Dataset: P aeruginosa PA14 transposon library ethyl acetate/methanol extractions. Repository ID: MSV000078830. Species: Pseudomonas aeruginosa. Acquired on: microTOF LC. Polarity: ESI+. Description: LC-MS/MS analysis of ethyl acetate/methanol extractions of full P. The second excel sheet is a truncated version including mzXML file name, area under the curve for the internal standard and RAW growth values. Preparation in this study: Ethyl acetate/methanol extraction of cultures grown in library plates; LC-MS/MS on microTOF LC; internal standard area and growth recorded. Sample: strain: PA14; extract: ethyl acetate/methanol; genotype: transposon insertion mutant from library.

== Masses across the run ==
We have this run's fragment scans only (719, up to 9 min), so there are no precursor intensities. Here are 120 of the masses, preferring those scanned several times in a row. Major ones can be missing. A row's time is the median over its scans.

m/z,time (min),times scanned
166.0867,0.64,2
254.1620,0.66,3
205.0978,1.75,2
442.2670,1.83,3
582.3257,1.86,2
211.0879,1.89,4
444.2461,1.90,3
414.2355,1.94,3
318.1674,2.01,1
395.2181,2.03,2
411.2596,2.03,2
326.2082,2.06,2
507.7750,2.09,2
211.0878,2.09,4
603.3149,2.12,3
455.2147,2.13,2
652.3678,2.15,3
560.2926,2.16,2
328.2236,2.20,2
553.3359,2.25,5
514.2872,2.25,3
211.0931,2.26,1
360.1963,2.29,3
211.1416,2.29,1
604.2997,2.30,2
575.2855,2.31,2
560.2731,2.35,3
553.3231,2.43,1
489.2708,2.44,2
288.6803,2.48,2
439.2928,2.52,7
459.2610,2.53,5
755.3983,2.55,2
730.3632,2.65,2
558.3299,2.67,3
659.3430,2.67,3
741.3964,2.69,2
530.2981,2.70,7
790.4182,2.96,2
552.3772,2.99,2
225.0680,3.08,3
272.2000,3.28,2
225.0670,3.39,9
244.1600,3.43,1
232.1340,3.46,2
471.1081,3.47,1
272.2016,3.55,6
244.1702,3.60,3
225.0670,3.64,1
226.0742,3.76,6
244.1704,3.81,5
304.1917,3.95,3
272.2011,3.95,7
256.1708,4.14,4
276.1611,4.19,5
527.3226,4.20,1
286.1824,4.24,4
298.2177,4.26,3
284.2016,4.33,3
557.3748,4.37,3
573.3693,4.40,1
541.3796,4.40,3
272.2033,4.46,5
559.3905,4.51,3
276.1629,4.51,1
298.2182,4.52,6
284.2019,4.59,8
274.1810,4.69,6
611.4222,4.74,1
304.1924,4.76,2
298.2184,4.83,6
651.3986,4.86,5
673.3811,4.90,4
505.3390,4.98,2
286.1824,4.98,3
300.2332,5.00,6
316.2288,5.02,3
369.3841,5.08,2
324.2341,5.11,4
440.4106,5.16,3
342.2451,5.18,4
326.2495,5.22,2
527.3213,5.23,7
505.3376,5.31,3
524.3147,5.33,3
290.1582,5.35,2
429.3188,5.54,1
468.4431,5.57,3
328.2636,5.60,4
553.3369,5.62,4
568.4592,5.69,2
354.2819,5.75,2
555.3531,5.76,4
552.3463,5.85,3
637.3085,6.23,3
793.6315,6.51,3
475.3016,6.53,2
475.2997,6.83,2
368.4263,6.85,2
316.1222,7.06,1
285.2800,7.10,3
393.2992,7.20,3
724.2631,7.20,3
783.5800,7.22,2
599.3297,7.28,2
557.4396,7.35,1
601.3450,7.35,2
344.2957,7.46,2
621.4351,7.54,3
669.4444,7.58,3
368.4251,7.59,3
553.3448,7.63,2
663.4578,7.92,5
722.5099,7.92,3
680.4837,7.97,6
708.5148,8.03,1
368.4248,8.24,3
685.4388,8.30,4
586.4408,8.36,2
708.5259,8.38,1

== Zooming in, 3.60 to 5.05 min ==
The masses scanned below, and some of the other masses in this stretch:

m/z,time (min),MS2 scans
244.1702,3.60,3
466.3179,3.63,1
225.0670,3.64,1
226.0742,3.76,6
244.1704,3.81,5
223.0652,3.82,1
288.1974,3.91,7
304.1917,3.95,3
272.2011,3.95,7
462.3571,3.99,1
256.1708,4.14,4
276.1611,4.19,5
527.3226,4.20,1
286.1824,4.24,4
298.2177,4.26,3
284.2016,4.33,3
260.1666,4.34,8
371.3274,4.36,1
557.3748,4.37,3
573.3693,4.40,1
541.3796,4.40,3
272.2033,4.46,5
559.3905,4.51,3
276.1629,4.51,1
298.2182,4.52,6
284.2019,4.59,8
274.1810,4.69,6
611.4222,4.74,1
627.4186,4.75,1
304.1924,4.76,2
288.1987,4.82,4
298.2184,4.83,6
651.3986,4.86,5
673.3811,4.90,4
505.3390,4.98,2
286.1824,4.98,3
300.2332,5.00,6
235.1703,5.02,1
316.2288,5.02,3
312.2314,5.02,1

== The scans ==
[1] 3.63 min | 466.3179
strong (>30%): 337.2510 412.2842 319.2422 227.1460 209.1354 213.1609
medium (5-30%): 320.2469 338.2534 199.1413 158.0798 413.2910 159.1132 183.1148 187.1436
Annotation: Tentatively glycocholic acid, CC(CCC(=O)NCC(=O)O)C1CCC2C3C(O)CC4CC(O)CCC4(C)C3CC(O)C12C (C26H43NO6, [M+H]+). (p = 0.54).
Chance of each structure for C26H43NO6 [M+H]+:
glycocholic acid, CC(CCC(=O)NCC(=O)O)C1CCC2C3C(O)CC4CC(O)CCC4(C)C3CC(O)C12C, p=0.54
CC(CCC(=O)NCC(=O)O)C1CCC2C3(O)CCC4CC(O)CCC4(C)C3CC(O)C12C, p=0.06
none of these, p=0.40
Peak assignments:
412.2842 = C26H38NO3+
337.2510 = C24H33O+
319.2422 = C24H31+
213.1609 = C16H21+
209.1354 = C9H21O5+
183.1148 = C14H15+
158.0798 = C7H12NO3+

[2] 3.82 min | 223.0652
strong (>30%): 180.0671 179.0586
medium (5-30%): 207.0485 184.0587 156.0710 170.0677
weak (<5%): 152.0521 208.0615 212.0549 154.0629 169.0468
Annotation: Reads as calcium adduct ion (CaC10H15O3+). (p = 0.88)

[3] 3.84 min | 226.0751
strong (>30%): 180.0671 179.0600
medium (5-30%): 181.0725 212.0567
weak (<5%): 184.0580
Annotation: Reads as calcium adduct ion (CaC6H18O6+). A better scan would help confirm this. (p = 0.58)

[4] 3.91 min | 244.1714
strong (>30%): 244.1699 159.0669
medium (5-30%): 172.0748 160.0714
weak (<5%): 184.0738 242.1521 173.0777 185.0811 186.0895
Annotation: Tentatively HHQ, CCCCCCCc1cc(=O)c2ccccc2[nH]1 (C16H21NO, [M+H]+). A better scan would help confirm this. (p = 0.68).
Chance of each structure for C16H21NO [M+H]+:
HHQ, CCCCCCCc1cc(=O)c2ccccc2[nH]1, p=0.68
none of these, p=0.32
Peak assignments:
244.1699 = C16H22NO+ precursor
186.0895 = C12H12NO+
172.0748 = C11H10NO+

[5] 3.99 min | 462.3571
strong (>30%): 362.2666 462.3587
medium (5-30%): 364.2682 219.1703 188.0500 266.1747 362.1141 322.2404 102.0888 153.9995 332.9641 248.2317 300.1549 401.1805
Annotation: Ion formula probably C28H48NO4+. (p = 0.55).
Chance of each structure for C28H47NO4 [M+H]+:
CCCCc1cc(CCC(=O)OCCN2C(C)(C)CC(O)CC2(C)C)cc(CCCC)c1O, p=0.29
none of these, p=0.71
Peak assignments:
462.3587 = C28H48NO4+ precursor
362.2666 = C22H36NO3+
322.2404 = C19H32NO3+
266.1747 = C15H24NO3+

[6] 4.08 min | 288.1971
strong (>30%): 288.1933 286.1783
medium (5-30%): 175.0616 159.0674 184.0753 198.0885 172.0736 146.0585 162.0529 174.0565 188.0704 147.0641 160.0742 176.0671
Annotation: Composition C18H26NO2+; not identified further.

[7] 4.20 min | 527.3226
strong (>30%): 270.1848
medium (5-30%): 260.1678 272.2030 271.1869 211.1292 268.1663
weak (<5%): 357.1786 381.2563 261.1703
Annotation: Tentatively Rha-C10-C10, CCCCCCCC(CC(=O)O)OC(=O)CC(CCCCCCC)OC1OC(C)C(O)C(O)C1O or a related isomer (C26H48O9, [M+Na]+). (p = 0.57).
Peak assignments:
381.2563 = C20H38NaO5+
211.1292 = C10H20NaO3+

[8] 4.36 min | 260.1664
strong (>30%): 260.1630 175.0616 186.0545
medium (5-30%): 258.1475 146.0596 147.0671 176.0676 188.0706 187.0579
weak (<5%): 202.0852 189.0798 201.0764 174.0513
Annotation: Likely formula C16H21NO2 ([M+H]+, ion C16H22NO2+). (p = 0.76).
Chance of each structure for C16H21NO2 [M+H]+:
2-heptyl-3-hydroxy-4(1H)-Quinolone, CCCCCCCc1nc2ccccc2c(O)c1O, p=0.38
none of these, p=0.62
Peak assignments:
260.1630 = C16H22NO2+ precursor
202.0852 = C12H12NO2+
188.0706 = C11H10NO2+
146.0596 = C9H8NO+

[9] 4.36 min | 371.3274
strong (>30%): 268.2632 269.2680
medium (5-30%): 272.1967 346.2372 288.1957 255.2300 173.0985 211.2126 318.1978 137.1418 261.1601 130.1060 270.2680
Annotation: Ion formula probably C21H43N2O3+. (p = 0.77).
Peak assignments:
268.2632 = C17H34NO+
255.2300 = C16H31O2+

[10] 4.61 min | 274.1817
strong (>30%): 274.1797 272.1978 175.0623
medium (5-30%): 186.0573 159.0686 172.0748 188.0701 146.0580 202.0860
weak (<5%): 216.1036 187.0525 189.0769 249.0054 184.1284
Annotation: Likely formula C17H23NO2 ([M+H]+, ion C17H24NO2+). (p = 0.93).
Chance of each structure for C17H23NO2 [M+H]+:
1-hydroxy-2-octylquinolin-4-one, CCCCCCCCc1cc(=O)c2ccccc2n1O, p=0.14
3-hydroxy-2-octyl-1H-quinolin-4-one, CCCCCCCCc1nc2ccccc2c(O)c1O (in silico), p=0.07
2-heptyl-1-methoxy-4(1H)-quinolinone, CCCCCCCc1cc(=O)c2ccccc2n1OC, p=0.06
none of these, p=0.73
Peak assignments:
274.1797 = C17H24NO2+ precursor
216.1036 = C13H14NO2+
202.0860 = C12H12NO2+
188.0701 = C11H10NO2+
172.0748 = C11H10NO+
146.0580 = C9H8NO+

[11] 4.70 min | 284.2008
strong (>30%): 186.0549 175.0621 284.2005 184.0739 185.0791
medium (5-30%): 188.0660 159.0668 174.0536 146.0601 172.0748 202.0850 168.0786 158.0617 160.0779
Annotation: Reads as calcium adduct ion (CaC13H30N3O+). (p = 0.91)

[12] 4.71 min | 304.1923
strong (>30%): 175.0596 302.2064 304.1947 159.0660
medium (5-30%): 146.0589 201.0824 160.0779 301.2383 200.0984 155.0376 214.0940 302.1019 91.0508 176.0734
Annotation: Ion formula probably C18H26NO3+. A better scan would help confirm this. Much of the strong signal is not assigned to this ion.

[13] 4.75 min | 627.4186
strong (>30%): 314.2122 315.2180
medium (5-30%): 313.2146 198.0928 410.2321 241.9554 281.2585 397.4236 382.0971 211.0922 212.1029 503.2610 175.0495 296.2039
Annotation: Likely formula C20H27NO2 ([2M+H]+, ion C40H55N2O4+). (p = 0.81). Likely class: Quinolines and derivatives. Another ion of the same compound would help confirm this.
Peak assignments:
410.2321 = C25H32NO4+
314.2122 = C20H28NO2+
281.2585 = C17H33N2O+
198.0928 = C13H12NO+
175.0495 = C9H7N2O2+

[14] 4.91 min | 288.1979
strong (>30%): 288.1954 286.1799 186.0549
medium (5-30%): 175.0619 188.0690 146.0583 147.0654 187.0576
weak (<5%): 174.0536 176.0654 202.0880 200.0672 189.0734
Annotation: Reads as calcium adduct ion (CaC17H30N+). (p = 0.56)

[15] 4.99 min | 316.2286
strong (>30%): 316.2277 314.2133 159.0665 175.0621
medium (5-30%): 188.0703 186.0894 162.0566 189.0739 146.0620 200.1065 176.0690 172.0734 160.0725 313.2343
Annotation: Likely formula C20H29NO2 ([M+H]+, ion C20H30NO2+). (p = 0.97).
Chance of each structure for C20H29NO2 [M+H]+:
1-hydroxy-2-undecylquinolin-4-one, CCCCCCCCCCCc1cc(=O)c2ccccc2n1O, p=0.46
3-hydroxy-2-undecyl-1H-quinolin-4-one, CCCCCCCCCCCc1[nH]c2ccccc2c(=O)c1O, p=0.06
2-decyl-1-hydroxy-3-methylquinolin-4-one, CCCCCCCCCCc1c(C)c(=O)c2ccccc2n1O, p=0.04
none of these, p=0.44
Peak assignments:
316.2277 = C20H30NO2+ precursor
200.1065 = C13H14NO+
188.0703 = C11H10NO2+
186.0894 = C12H12NO+
176.0690 = C10H10NO2+
172.0734 = C11H10NO+

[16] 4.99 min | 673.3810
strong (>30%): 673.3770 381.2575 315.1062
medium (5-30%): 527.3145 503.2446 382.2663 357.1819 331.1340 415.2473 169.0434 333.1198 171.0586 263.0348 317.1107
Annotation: Ion formula probably C32H58NaO13+. (p = 0.56).
Peak assignments:
673.3770 = C32H58NaO13+ precursor
527.3145 = C26H48NaO9+
415.2473 = C18H39O10+
381.2575 = C20H38NaO5+

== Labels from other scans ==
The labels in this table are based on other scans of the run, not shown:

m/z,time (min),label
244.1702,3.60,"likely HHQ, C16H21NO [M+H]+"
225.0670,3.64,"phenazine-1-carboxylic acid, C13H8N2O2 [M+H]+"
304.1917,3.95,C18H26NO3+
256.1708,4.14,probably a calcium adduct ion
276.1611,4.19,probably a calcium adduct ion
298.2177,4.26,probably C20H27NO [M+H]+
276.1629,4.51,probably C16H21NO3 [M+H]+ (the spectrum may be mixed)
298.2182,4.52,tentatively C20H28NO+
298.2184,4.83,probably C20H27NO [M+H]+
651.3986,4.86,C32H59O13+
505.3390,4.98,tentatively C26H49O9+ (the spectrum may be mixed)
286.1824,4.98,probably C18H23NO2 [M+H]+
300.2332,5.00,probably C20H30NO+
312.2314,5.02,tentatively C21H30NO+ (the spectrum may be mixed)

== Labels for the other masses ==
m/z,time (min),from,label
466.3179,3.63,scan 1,"tentatively glycocholic acid, C26H43NO6 [M+H]+"
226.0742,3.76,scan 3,probably a calcium adduct ion
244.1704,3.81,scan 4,"tentatively HHQ, C16H21NO [M+H]+"
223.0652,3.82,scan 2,probably a calcium adduct ion
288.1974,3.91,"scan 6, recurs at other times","probably C18H26NO2+ (perhaps background, or a peak's tail)"
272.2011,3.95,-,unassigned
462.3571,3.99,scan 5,tentatively C28H48NO4+
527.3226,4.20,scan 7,"tentatively Rha-C10-C10 or an isomer, C26H48O9 [M+Na]+"
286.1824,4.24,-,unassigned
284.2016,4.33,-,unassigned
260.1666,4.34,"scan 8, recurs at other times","probably C16H21NO2 [M+H]+ (perhaps background, or a peak's tail)"
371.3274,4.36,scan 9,tentatively C21H43N2O3+
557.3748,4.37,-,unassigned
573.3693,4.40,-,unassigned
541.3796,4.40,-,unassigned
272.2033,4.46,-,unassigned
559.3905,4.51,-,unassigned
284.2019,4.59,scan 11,probably a calcium adduct ion
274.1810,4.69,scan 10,probably C17H23NO2 [M+H]+
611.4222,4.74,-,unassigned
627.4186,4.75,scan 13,probably C20H27NO2 [2M+H]+
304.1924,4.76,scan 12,tentatively C18H26NO3+ (the spectrum may be mixed)
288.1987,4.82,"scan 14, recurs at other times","probably a calcium adduct ion (perhaps background, or a peak's tail)"
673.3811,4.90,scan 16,tentatively C32H58NaO13+
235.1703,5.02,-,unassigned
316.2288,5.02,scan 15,probably C20H29NO2 [M+H]+